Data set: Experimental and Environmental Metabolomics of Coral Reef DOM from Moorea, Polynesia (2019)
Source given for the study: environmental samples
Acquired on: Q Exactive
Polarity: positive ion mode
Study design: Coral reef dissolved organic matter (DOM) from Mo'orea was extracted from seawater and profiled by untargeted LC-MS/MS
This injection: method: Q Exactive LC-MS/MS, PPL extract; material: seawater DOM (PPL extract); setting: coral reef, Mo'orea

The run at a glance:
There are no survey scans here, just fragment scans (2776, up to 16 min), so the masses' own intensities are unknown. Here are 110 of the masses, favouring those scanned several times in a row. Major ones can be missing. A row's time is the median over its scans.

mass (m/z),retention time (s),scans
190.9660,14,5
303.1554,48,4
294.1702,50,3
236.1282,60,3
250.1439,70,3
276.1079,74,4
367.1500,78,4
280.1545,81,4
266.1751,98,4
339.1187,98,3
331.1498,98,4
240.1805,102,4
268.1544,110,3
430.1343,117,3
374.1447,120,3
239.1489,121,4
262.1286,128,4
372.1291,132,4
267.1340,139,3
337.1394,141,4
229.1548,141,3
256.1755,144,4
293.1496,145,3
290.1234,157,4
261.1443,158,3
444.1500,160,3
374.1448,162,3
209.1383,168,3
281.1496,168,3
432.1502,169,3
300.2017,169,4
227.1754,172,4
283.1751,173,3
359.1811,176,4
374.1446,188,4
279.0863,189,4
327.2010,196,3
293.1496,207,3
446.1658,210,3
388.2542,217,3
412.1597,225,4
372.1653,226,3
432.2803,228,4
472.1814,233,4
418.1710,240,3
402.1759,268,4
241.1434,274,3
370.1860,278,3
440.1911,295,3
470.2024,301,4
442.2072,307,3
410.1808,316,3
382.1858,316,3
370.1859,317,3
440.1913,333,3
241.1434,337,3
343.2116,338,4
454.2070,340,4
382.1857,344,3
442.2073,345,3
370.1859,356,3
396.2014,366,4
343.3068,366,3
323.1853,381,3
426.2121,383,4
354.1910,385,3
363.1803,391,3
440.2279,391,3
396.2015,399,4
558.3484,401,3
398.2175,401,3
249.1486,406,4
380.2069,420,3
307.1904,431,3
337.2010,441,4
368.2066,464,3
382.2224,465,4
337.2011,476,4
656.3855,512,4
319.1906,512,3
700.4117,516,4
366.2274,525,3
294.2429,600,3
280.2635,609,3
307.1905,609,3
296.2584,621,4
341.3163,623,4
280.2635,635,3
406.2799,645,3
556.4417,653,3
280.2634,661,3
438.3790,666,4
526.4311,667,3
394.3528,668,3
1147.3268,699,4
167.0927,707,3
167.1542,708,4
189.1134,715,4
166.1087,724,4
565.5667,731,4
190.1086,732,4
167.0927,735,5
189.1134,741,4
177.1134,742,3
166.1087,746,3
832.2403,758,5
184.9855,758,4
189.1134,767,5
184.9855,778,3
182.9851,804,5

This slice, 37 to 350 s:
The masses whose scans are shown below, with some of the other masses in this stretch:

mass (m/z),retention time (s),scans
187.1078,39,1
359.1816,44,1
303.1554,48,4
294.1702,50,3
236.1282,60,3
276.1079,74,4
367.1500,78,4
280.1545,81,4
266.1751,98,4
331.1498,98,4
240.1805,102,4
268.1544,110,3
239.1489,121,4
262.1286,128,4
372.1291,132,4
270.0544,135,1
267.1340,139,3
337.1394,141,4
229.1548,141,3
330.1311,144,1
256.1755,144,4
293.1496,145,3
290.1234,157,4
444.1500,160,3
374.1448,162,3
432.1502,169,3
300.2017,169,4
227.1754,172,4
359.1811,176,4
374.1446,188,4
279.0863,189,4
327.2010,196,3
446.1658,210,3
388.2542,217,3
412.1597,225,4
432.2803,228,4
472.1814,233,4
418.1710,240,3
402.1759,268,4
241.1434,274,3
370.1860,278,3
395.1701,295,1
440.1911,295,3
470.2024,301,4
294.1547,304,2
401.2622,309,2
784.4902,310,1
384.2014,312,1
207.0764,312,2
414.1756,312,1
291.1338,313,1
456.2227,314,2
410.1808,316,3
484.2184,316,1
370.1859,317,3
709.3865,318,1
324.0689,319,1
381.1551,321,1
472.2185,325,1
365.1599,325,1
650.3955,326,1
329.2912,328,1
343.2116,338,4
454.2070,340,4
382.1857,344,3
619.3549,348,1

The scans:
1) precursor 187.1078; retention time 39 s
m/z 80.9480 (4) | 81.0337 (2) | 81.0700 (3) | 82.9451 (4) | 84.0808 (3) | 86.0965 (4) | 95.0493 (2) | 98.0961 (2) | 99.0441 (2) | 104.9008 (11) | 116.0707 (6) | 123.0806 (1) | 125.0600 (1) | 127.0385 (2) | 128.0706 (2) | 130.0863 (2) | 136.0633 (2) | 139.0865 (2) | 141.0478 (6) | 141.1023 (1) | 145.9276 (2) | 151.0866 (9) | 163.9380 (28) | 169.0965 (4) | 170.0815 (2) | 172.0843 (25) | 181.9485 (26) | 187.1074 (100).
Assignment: Ion formula probably C8H15N2O3+.

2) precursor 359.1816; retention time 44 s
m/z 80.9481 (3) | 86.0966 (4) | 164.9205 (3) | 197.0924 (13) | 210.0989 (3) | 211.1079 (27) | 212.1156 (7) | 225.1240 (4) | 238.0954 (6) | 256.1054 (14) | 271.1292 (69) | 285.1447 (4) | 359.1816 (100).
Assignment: Small ions: 86.0966 C5H12N+. Formula candidates: C16H27N2O7+ 0.29.

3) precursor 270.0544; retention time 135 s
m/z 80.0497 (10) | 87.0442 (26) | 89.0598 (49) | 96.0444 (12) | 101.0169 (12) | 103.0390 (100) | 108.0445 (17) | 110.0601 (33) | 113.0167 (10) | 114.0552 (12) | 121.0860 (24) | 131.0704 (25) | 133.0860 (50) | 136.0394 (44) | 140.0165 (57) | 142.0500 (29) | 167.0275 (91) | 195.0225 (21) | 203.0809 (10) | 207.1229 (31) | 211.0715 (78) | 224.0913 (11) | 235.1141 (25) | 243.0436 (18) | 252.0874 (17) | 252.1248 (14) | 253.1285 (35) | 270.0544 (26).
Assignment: Ion formula probably C10H12N3O4S+.
Annotated peaks: 80.0497 = C5H6N+; 87.0442 = C4H7O2+; 89.0598 = C4H9O2+; 96.0444 = C5H6NO+; 101.0169 = C3H5N2S+; 103.0390 = C4H7O3+; 108.0445 = C6H6NO+; 110.0601 = C6H8NO+; 113.0167 = C4H5N2S+; 114.0552 = C5H8NO2+; 136.0394 = C7H6NO2+; 140.0165 = C6H6NOS+; 142.0500 = C6H8NO3+; 167.0275 = C7H7N2OS+; 195.0225 = C8H7N2O2S+ (C2H5NO2 lost); 211.0715 = C9H11N2O4+ (CHNS lost); 243.0436 = C9H11N2O4S+ (HCN lost); 270.0544 = C10H12N3O4S+ precursor

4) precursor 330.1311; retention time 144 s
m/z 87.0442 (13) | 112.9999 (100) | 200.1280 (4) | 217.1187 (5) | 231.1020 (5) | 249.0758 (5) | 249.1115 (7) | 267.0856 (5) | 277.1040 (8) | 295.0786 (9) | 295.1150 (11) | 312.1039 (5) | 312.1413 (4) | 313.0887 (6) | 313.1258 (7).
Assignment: Ion formula probably C16H21NNaO5+. This ion alone may not settle the call.
Annotated peaks: 87.0442 = C4H7O2+; 200.1280 = C10H18NO3+; 231.1020 = C14H15O3+ (C2H6NNaO2 lost); 249.0758 = C13H13O5+ (C3H8NNa lost); 249.1115 = C14H17O4+ (C2H4NNaO lost); 277.1040 = C13H18NaO5+ (C3H3N lost)

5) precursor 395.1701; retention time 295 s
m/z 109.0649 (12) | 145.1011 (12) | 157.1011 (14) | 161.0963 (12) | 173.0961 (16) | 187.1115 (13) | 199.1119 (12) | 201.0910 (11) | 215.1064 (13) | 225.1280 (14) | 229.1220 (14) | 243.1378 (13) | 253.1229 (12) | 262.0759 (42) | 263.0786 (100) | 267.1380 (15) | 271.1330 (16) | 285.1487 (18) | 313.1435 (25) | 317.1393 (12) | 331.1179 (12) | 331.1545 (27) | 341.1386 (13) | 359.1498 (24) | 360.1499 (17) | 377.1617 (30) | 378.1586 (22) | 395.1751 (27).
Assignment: Likely formula C20H26O8 ([M+H]+, ion C20H27O8+).
Annotated peaks: 109.0649 = C7H9O+; 145.1011 = C11H13+; 157.1011 = C12H13+; 161.0963 = C11H13O+; 173.0961 = C12H13O+; 187.1115 = C13H15O+; 199.1119 = C14H15O+; 201.0910 = C13H13O2+; 215.1064 = C14H15O2+; 225.1280 = C16H17O+; 229.1220 = C15H17O2+; 243.1378 = C16H19O2+; 253.1229 = C17H17O2+; 267.1380 = C18H19O2+; 271.1330 = C17H19O3+; 285.1487 = C18H21O3+; 313.1435 = C19H21O4+; 317.1393 = C18H21O5+ (C2H6O3 lost); 331.1179 = C18H19O6+; 331.1545 = C19H23O5+ (CH2O2 + H2O lost); 341.1386 = C20H21O5+ (3 H2O lost); 359.1498 = C20H23O6+ (2 H2O lost)
Structure candidates for C20H26O8 [M+H]+, most likely first: 0.19 Glaucarubolone, CC1=CC(=O)C(O)C2(C)C1CC1OC(=O)C(O)C3C(C)C(O)C4(O)OCC13C42; 0.16 Samaderine E, CC1=CC(=O)C(O)C2(C)C1CC1OC(=O)CC3(O)C4(C)OCC13C2C(O)C4O; 0.16 Ailantinol B, CC1=CC(=O)C(O)C2(C)C1CC1OC(=O)CC3C(C)(O)C(O)C4(O)OCC13C42; 0.49 not listed

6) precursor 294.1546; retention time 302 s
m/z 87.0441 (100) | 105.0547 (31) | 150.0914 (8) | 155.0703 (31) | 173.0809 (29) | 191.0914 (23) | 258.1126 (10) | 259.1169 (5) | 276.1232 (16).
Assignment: [M+NH4]+ of C12H20O7; best candidate, uncertain: 3R-[3R-(3R-Hydroxybutyryloxy)-butyryloxy)buteric acid, CC(O)CC(=O)OC(C)CC(=O)OC(C)CC(=O)O. Class: Carboxylic acids and derivatives.
Annotated peaks: 87.0441 = C4H7O2+; 105.0547 = C4H9O3+; 150.0914 = C9H12NO+; 155.0703 = C8H11O3+; 173.0809 = C8H13O4+; 191.0914 = C8H15O5+; 259.1169 = C12H19O6+ (H2O + NH3 lost)
Structure candidates for C12H20O7 [M+NH4]+, most likely first: 0.69 3R-[3R-(3R-Hydroxybutyryloxy)-butyryloxy)buteric acid, CC(O)CC(=O)OC(C)CC(=O)OC(C)CC(=O)O; 0.31 not listed

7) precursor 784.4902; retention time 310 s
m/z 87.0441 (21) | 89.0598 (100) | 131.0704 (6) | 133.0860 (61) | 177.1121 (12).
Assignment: Likely HO-PEG17-OH, OCCOCCOCCOCCOCCOCCOCCOCCOCCOCCOCCOCCOCCOCCOCCOCCOCCO (C34H70O18, [M+NH4]+). Class: Organooxygen compounds.
Annotated peaks: 87.0441 = C4H7O2+; 89.0598 = C4H9O2+ (*CCOCCO); 131.0704 = C6H11O3+; 133.0860 = C6H13O3+ (*CCOCCOCCO); 177.1121 = C8H17O4+ (*CCOCCOCCOCCO)
Structure candidates for C34H70O18 [M+NH4]+, most likely first: 0.87 HO-PEG17-OH, OCCOCCOCCOCCOCCOCCOCCOCCOCCOCCOCCOCCOCCOCCOCCOCCOCCO; 0.13 not listed

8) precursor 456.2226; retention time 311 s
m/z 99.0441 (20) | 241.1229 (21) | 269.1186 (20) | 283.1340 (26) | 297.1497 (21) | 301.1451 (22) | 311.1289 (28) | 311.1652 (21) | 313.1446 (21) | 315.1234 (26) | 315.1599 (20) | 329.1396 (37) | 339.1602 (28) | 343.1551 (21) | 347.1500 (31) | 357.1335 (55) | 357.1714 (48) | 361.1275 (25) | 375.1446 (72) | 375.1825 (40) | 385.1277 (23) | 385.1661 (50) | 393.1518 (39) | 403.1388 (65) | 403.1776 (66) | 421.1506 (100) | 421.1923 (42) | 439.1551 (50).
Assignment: Likely formula C22H30O9 ([M+NH4]+, ion C22H34NO9+).

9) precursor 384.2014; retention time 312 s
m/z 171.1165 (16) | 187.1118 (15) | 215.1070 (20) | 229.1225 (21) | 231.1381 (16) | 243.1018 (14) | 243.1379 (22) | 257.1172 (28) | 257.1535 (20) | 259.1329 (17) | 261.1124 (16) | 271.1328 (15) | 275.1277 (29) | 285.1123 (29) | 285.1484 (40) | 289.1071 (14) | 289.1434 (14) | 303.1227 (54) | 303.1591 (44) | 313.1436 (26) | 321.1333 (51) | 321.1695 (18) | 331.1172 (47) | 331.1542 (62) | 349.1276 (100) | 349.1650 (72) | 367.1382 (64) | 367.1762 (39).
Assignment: Likely formula C19H26O7 ([M+NH4]+, ion C19H30NO7+).
Annotated peaks: 171.1165 = C13H15+; 187.1118 = C13H15O+; 231.1381 = C15H19O2+; 243.1379 = C16H19O2+; 257.1172 = C16H17O3+; 257.1535 = C17H21O2+; 259.1329 = C16H19O3+; 271.1328 = C17H19O3+; 275.1277 = C16H19O4+; 285.1123 = C17H17O4+; 285.1484 = C18H21O3+; 289.1071 = C16H17O5+; 289.1434 = C17H21O4+; 303.1227 = C17H19O5+; 303.1591 = C18H23O4+; 313.1436 = C19H21O4+; 321.1333 = C17H21O6+; 321.1695 = C18H25O5+ (CH5NO2 lost); 331.1542 = C19H23O5+ (2 H2O + NH3 lost); 349.1650 = C19H25O6+ (H2O + NH3 lost); 367.1762 = C19H27O7+ (NH3 lost)

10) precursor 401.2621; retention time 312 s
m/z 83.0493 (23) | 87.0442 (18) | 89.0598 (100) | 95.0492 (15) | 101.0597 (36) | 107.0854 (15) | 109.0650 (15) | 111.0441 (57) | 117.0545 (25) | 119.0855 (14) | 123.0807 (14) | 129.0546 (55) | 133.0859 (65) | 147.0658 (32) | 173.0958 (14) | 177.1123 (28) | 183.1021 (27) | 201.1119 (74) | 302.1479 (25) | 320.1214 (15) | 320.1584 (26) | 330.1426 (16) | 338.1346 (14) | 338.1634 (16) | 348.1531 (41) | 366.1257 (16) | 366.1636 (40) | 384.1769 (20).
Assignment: Small ions: 173.0958 C12H13O+, 147.0658 C6H11O4+, 133.0859 C6H13O3+, 129.0546 C6H9O3+, 123.0807 C8H11O+, 119.0855 C9H11+, 117.0545 C5H9O3+, 111.0441 C6H7O2+, 109.0650 C7H9O+, 107.0854 C8H11+, 101.0597 C5H9O2+, 95.0492 C6H7O+, 89.0598 C4H9O2+, 87.0442 C4H7O2+, 83.0493 C5H7O+. Possible markers: 133.0859 (polyethylene glycol unit), 89.0598 (polyethylene glycol unit).

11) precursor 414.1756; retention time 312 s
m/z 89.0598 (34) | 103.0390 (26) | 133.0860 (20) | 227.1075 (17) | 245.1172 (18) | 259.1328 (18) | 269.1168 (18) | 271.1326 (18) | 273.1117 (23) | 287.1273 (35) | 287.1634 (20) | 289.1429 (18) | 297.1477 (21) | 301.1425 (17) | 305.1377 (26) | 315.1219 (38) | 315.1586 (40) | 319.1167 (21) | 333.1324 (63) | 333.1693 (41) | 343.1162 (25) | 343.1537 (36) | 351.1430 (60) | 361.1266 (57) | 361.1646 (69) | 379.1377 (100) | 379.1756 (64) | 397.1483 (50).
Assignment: Likely formula C19H24O9 ([M+NH4]+, ion C19H28NO9+).
Annotated peaks: 89.0598 = C4H9O2+; 103.0390 = C4H7O3+; 133.0860 = C6H13O3+; 227.1075 = C15H15O2+; 245.1172 = C15H17O3+; 259.1328 = C16H19O3+; 269.1168 = C17H17O3+; 271.1326 = C17H19O3+; 273.1117 = C16H17O4+; 287.1273 = C17H19O4+; 287.1634 = C18H23O3+; 289.1429 = C17H21O4+; 305.1377 = C17H21O5+; 315.1219 = C18H19O5+; 333.1324 = C18H21O6+; 351.1430 = C18H23O7+ (CH5NO2 lost); 397.1483 = C19H25O9+ (NH3 lost)

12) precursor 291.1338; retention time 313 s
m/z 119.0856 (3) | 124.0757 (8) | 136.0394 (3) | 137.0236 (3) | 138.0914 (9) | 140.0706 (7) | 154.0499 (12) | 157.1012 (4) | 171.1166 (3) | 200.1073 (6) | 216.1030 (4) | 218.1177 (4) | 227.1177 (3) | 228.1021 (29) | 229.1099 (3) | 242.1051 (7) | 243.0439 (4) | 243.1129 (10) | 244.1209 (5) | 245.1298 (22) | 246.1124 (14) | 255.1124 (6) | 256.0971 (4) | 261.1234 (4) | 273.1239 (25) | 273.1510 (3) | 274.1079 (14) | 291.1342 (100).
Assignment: Likely formula C15H18N2O4 ([M+H]+, ion C15H19N2O4+).
Annotated peaks: 119.0856 = C9H11+; 124.0757 = C7H10NO+; 136.0394 = C7H6NO2+; 137.0236 = C7H5O3+; 138.0914 = C8H12NO+; 140.0706 = C7H10NO2+; 154.0499 = C7H8NO3+; 157.1012 = C12H13+; 171.1166 = C13H15+; 200.1073 = C13H14NO+ (C2H5NO3 lost); 216.1030 = C13H14NO2+ (C2H5NO2 lost); 218.1177 = C13H16NO2+ (C2H3NO2 lost); 227.1177 = C14H15N2O+ (CH2O2 + H2O lost); 228.1021 = C14H14NO2+ (CH5NO2 lost); 229.1099 = C14H15NO2+•; 242.1051 = C14H14N2O2+•; 243.1129 = C14H15N2O2+ (CH4O2 lost); 244.1209 = C14H16N2O2+•; 246.1124 = C14H16NO3+ (CH3NO lost); 255.1124 = C15H15N2O2+ (2 H2O lost); 256.0971 = C15H14NO3+ (H2O + NH3 lost); 261.1234 = C14H17N2O3+ (CH2O lost); 273.1239 = C15H17N2O3+ (H2O lost); 274.1079 = C15H16NO4+ (NH3 lost); 291.1342 = C15H19N2O4+ precursor

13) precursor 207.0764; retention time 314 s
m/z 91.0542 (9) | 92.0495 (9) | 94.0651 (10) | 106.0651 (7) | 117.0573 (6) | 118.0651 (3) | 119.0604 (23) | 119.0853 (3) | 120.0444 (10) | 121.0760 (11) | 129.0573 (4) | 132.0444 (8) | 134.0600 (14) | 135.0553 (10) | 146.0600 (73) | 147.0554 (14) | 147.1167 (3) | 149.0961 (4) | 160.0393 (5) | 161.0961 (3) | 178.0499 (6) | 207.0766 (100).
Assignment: Likely formula C10H10N2O3 ([M+H]+, ion C10H11N2O3+).
Annotated peaks: 91.0542 = C7H7+; 92.0495 = C6H6N+; 94.0651 = C6H8N+; 106.0651 = C7H8N+; 118.0651 = C8H8N+ (C2H3NO3 lost); 119.0604 = C7H7N2+ (C3H4O3 lost); 119.0853 = C9H11+ (CN2O3 lost); 120.0444 = C7H6NO+ (C3H5NO2 lost); 121.0760 = C7H9N2+ (C3H2O3 lost); 132.0444 = C8H6NO+ (C2H5NO2 lost); 134.0600 = C8H8NO+ (C2H3NO2 lost); 135.0553 = C7H7N2O+ (C3H4O2 lost); 146.0600 = C9H8NO+ (CH3NO2 lost); 147.0554 = C8H7N2O+ (C2H4O2 lost); 160.0393 = C9H6NO2+ (CH5NO lost); 178.0499 = C9H8NO3+ (CH3N lost); 207.0766 = C10H11N2O3+ precursor

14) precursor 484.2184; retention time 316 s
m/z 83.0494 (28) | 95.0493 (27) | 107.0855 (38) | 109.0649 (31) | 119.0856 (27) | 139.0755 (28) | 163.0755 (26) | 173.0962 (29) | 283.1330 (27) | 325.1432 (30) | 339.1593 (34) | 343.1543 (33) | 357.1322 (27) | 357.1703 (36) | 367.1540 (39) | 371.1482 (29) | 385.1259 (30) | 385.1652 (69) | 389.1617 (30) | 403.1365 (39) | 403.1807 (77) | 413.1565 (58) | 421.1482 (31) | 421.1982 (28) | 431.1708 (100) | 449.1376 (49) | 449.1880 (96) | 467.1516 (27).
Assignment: Likely formula C23H30O10 ([M+NH4]+, ion C23H34NO10+).
Annotated peaks: 83.0494 = C5H7O+; 95.0493 = C6H7O+; 107.0855 = C8H11+; 109.0649 = C7H9O+; 119.0856 = C9H11+; 139.0755 = C8H11O2+; 163.0755 = C10H11O2+; 173.0962 = C12H13O+; 325.1432 = C20H21O4+; 339.1593 = C21H23O4+; 343.1543 = C20H23O5+; 357.1703 = C21H25O5+; 367.1540 = C22H23O5+; 371.1482 = C21H23O6+; 385.1652 = C22H25O6+; 421.1482 = C21H25O9+; 431.1708 = C23H27O8+ (2 H2O + NH3 lost)

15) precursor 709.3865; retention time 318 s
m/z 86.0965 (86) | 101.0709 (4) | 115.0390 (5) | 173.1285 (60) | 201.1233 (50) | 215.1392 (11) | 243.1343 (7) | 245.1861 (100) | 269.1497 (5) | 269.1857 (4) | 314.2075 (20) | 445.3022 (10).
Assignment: Small ions: 173.1285 C8H17N2O2+, 86.0965 C5H12N+. Possible markers: 86.0965 (leucine or isoleucine immonium). Formula candidates: C31H57N4O14+ 0.17.

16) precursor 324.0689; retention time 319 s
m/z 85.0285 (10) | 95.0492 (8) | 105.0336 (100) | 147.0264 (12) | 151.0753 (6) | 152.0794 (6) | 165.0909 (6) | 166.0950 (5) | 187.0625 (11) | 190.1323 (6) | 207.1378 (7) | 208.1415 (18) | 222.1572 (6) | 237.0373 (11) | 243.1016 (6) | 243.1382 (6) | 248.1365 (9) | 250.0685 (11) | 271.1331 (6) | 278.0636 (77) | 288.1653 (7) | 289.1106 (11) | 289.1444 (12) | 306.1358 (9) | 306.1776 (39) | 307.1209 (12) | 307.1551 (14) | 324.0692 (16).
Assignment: Likely formula C18H13NO3S ([M+H]+, ion C18H14NO3S+).
Annotated peaks: 85.0285 = C4H5O2+; 95.0492 = C6H7O+; 105.0336 = C7H5O+; 147.0264 = C9H7S+; 187.0625 = C11H9NO2+•; 237.0373 = C15H9OS+ (C3H5NO2 lost); 250.0685 = C16H12NS+ (C2H2O3 lost); 278.0636 = C17H12NOS+ (CH2O2 lost); 324.0692 = C18H14NO3S+ precursor

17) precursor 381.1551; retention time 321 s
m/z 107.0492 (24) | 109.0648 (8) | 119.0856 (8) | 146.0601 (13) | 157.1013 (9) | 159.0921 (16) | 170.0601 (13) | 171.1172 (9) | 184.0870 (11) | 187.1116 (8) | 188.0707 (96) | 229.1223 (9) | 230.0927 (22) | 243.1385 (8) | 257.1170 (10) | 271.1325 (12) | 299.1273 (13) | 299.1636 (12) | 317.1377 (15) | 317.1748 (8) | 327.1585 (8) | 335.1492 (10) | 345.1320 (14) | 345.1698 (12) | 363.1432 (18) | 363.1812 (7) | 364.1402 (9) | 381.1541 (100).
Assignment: Ion formula probably C19H25O8+. A better scan would help confirm this.

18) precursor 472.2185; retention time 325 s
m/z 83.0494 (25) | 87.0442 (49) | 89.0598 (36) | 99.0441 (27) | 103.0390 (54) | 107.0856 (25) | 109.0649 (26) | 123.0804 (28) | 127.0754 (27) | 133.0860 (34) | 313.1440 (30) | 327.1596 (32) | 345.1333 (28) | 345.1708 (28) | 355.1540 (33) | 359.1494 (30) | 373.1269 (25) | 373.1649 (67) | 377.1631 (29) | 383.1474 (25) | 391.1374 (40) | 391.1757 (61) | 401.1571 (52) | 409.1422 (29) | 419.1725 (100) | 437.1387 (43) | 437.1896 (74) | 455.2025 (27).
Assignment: Likely formula C22H30O10 ([M+NH4]+, ion C22H34NO10+).
Annotated peaks: 83.0494 = C5H7O+; 87.0442 = C4H7O2+; 89.0598 = C4H9O2+; 99.0441 = C5H7O2+; 103.0390 = C4H7O3+; 107.0856 = C8H11+; 109.0649 = C7H9O+; 123.0804 = C8H11O+; 127.0754 = C7H11O2+; 133.0860 = C6H13O3+; 313.1440 = C19H21O4+; 327.1596 = C20H23O4+; 345.1333 = C19H21O6+; 345.1708 = C20H25O5+; 355.1540 = C21H23O5+; 359.1494 = C20H23O6+; 373.1649 = C21H25O6+; 391.1757 = C21H27O7+

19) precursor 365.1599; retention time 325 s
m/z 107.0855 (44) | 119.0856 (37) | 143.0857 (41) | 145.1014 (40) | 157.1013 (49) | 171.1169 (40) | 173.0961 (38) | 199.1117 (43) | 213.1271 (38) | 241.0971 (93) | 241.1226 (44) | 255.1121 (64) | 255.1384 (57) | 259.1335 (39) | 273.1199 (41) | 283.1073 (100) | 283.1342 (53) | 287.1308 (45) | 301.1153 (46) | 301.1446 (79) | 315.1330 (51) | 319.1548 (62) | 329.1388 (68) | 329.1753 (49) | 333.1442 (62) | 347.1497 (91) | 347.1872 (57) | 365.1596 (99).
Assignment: Likely formula C19H24O7 ([M+H]+, ion C19H25O7+).
Annotated peaks: 107.0855 = C8H11+; 119.0856 = C9H11+; 143.0857 = C11H11+; 145.1014 = C11H13+; 157.1013 = C12H13+; 171.1169 = C13H15+; 173.0961 = C12H13O+; 199.1117 = C14H15O+; 213.1271 = C15H17O+; 241.1226 = C16H17O2+; 255.1384 = C17H19O2+; 259.1335 = C16H19O3+; 301.1446 = C18H21O4+ (CH2O2 + H2O lost); 319.1548 = C18H23O5+ (CH2O2 lost); 329.1388 = C19H21O5+ (2 H2O lost); 347.1497 = C19H23O6+ (H2O lost); 365.1596 = C19H25O7+ precursor

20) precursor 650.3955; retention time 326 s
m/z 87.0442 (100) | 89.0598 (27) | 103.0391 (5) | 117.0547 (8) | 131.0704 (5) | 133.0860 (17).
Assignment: Likely CC(=O)OCCOCCOCCOCCOCCOCCOCCOCCOCCOCCOCCOCCOCCO (C28H56O15, [M+NH4]+).
Annotated peaks: 87.0442 = C4H7O2+; 89.0598 = C4H9O2+; 103.0391 = C4H7O3+; 117.0547 = C5H9O3+; 131.0704 = C6H11O3+; 133.0860 = C6H13O3+
Structure candidates for C28H56O15 [M+NH4]+, most likely first: 0.75 CC(=O)OCCOCCOCCOCCOCCOCCOCCOCCOCCOCCOCCOCCOCCO; 0.25 not listed

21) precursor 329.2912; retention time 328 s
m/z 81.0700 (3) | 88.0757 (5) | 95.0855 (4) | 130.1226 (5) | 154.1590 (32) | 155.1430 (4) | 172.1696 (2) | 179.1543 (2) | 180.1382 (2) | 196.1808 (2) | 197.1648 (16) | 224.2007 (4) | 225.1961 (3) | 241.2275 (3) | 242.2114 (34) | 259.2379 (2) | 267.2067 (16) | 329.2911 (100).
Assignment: Small ions: 172.1696 C10H22NO+, 154.1590 C10H20N+, 130.1226 C7H16NO+, 95.0855 C7H11+, 88.0757 C4H10NO+, 81.0700 C6H9+. Formula candidates: C17H37N4O2+ 0.39.

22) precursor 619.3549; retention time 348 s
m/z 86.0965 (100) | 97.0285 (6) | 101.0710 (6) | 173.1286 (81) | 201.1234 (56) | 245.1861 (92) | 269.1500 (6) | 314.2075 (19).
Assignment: Formula candidates: C28H51N4O11+ 0.66. The first would be C28H50N4O11 as [M+H]+. Assuming C28H51N4O11+: assigned ions: 314.2075 C15H28N3O4+, 269.1500 C13H21N2O4+, 245.1861 C12H25N2O3+, 201.1234 C9H17N2O3+, 173.1286 C8H17N2O2+, 101.0710 C4H9N2O+, 97.0285 C5H5O2+, 86.0965 C5H12N+.

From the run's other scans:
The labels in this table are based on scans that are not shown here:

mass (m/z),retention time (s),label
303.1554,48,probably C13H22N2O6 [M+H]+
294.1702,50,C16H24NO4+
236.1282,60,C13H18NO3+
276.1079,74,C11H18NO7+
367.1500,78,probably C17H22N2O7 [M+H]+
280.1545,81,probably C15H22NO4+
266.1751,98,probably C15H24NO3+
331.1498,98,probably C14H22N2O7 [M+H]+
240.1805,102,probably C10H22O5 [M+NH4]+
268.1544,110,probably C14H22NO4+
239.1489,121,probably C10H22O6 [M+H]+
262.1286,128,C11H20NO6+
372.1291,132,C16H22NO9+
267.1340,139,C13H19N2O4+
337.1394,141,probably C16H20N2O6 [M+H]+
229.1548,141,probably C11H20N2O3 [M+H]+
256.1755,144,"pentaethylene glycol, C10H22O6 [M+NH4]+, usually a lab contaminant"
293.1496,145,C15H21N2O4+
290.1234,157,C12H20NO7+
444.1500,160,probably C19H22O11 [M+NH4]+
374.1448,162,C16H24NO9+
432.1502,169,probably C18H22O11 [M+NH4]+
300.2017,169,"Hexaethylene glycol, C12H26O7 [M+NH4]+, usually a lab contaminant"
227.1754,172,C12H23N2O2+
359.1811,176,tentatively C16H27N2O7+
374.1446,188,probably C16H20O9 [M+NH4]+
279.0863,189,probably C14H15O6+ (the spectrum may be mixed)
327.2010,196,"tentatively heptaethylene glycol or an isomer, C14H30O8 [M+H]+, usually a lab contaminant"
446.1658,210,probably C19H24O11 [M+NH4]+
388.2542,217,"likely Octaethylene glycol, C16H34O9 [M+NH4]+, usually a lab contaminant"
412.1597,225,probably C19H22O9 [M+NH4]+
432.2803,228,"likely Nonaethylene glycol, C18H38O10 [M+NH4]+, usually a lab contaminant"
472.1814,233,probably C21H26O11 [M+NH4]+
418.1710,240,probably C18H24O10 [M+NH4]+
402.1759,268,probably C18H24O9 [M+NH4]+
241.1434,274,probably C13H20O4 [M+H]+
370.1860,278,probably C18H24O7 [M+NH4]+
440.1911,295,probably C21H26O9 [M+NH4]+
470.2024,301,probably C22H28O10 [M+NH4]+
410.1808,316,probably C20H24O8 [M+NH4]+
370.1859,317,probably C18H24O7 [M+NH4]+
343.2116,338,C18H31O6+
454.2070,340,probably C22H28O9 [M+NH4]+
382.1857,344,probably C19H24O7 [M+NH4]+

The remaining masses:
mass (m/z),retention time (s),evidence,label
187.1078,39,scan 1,tentatively C8H15N2O3+
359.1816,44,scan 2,unlabelled
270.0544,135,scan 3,tentatively C10H12N3O4S+
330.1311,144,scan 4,tentatively C16H21NNaO5+
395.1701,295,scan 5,probably C20H26O8 [M+H]+
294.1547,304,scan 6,"tentatively 3R-[3R-(3R-Hydroxybutyryloxy)-butyryloxy)buteric acid, C12H20O7 [M+NH4]+"
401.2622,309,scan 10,unlabelled
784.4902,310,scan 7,"likely HO-PEG17-OH, C34H70O18 [M+NH4]+, usually a lab contaminant"
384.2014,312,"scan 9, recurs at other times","probably C19H26O7 [M+NH4]+ (perhaps background, or a peak's tail)"
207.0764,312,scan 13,probably C10H10N2O3 [M+H]+
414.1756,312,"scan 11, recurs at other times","probably C19H24O9 [M+NH4]+ (perhaps background, or a peak's tail)"
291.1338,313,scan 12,probably C15H18N2O4 [M+H]+
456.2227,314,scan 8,probably C22H30O9 [M+NH4]+
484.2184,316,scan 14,probably C23H30O10 [M+NH4]+
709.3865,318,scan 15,unlabelled
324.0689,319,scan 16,probably C18H13NO3S [M+H]+
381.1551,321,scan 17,tentatively C19H25O8+
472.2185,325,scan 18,probably C22H30O10 [M+NH4]+
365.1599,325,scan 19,probably C19H24O7 [M+H]+
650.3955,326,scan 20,"likely CC(=O)OCCOCCOCCOCCOCCOCCOCCOCCOCCOCCOCCOCCOCCO, C28H56O15 [M+NH4]+, usually a lab contaminant"
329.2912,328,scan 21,unlabelled
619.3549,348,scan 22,unlabelled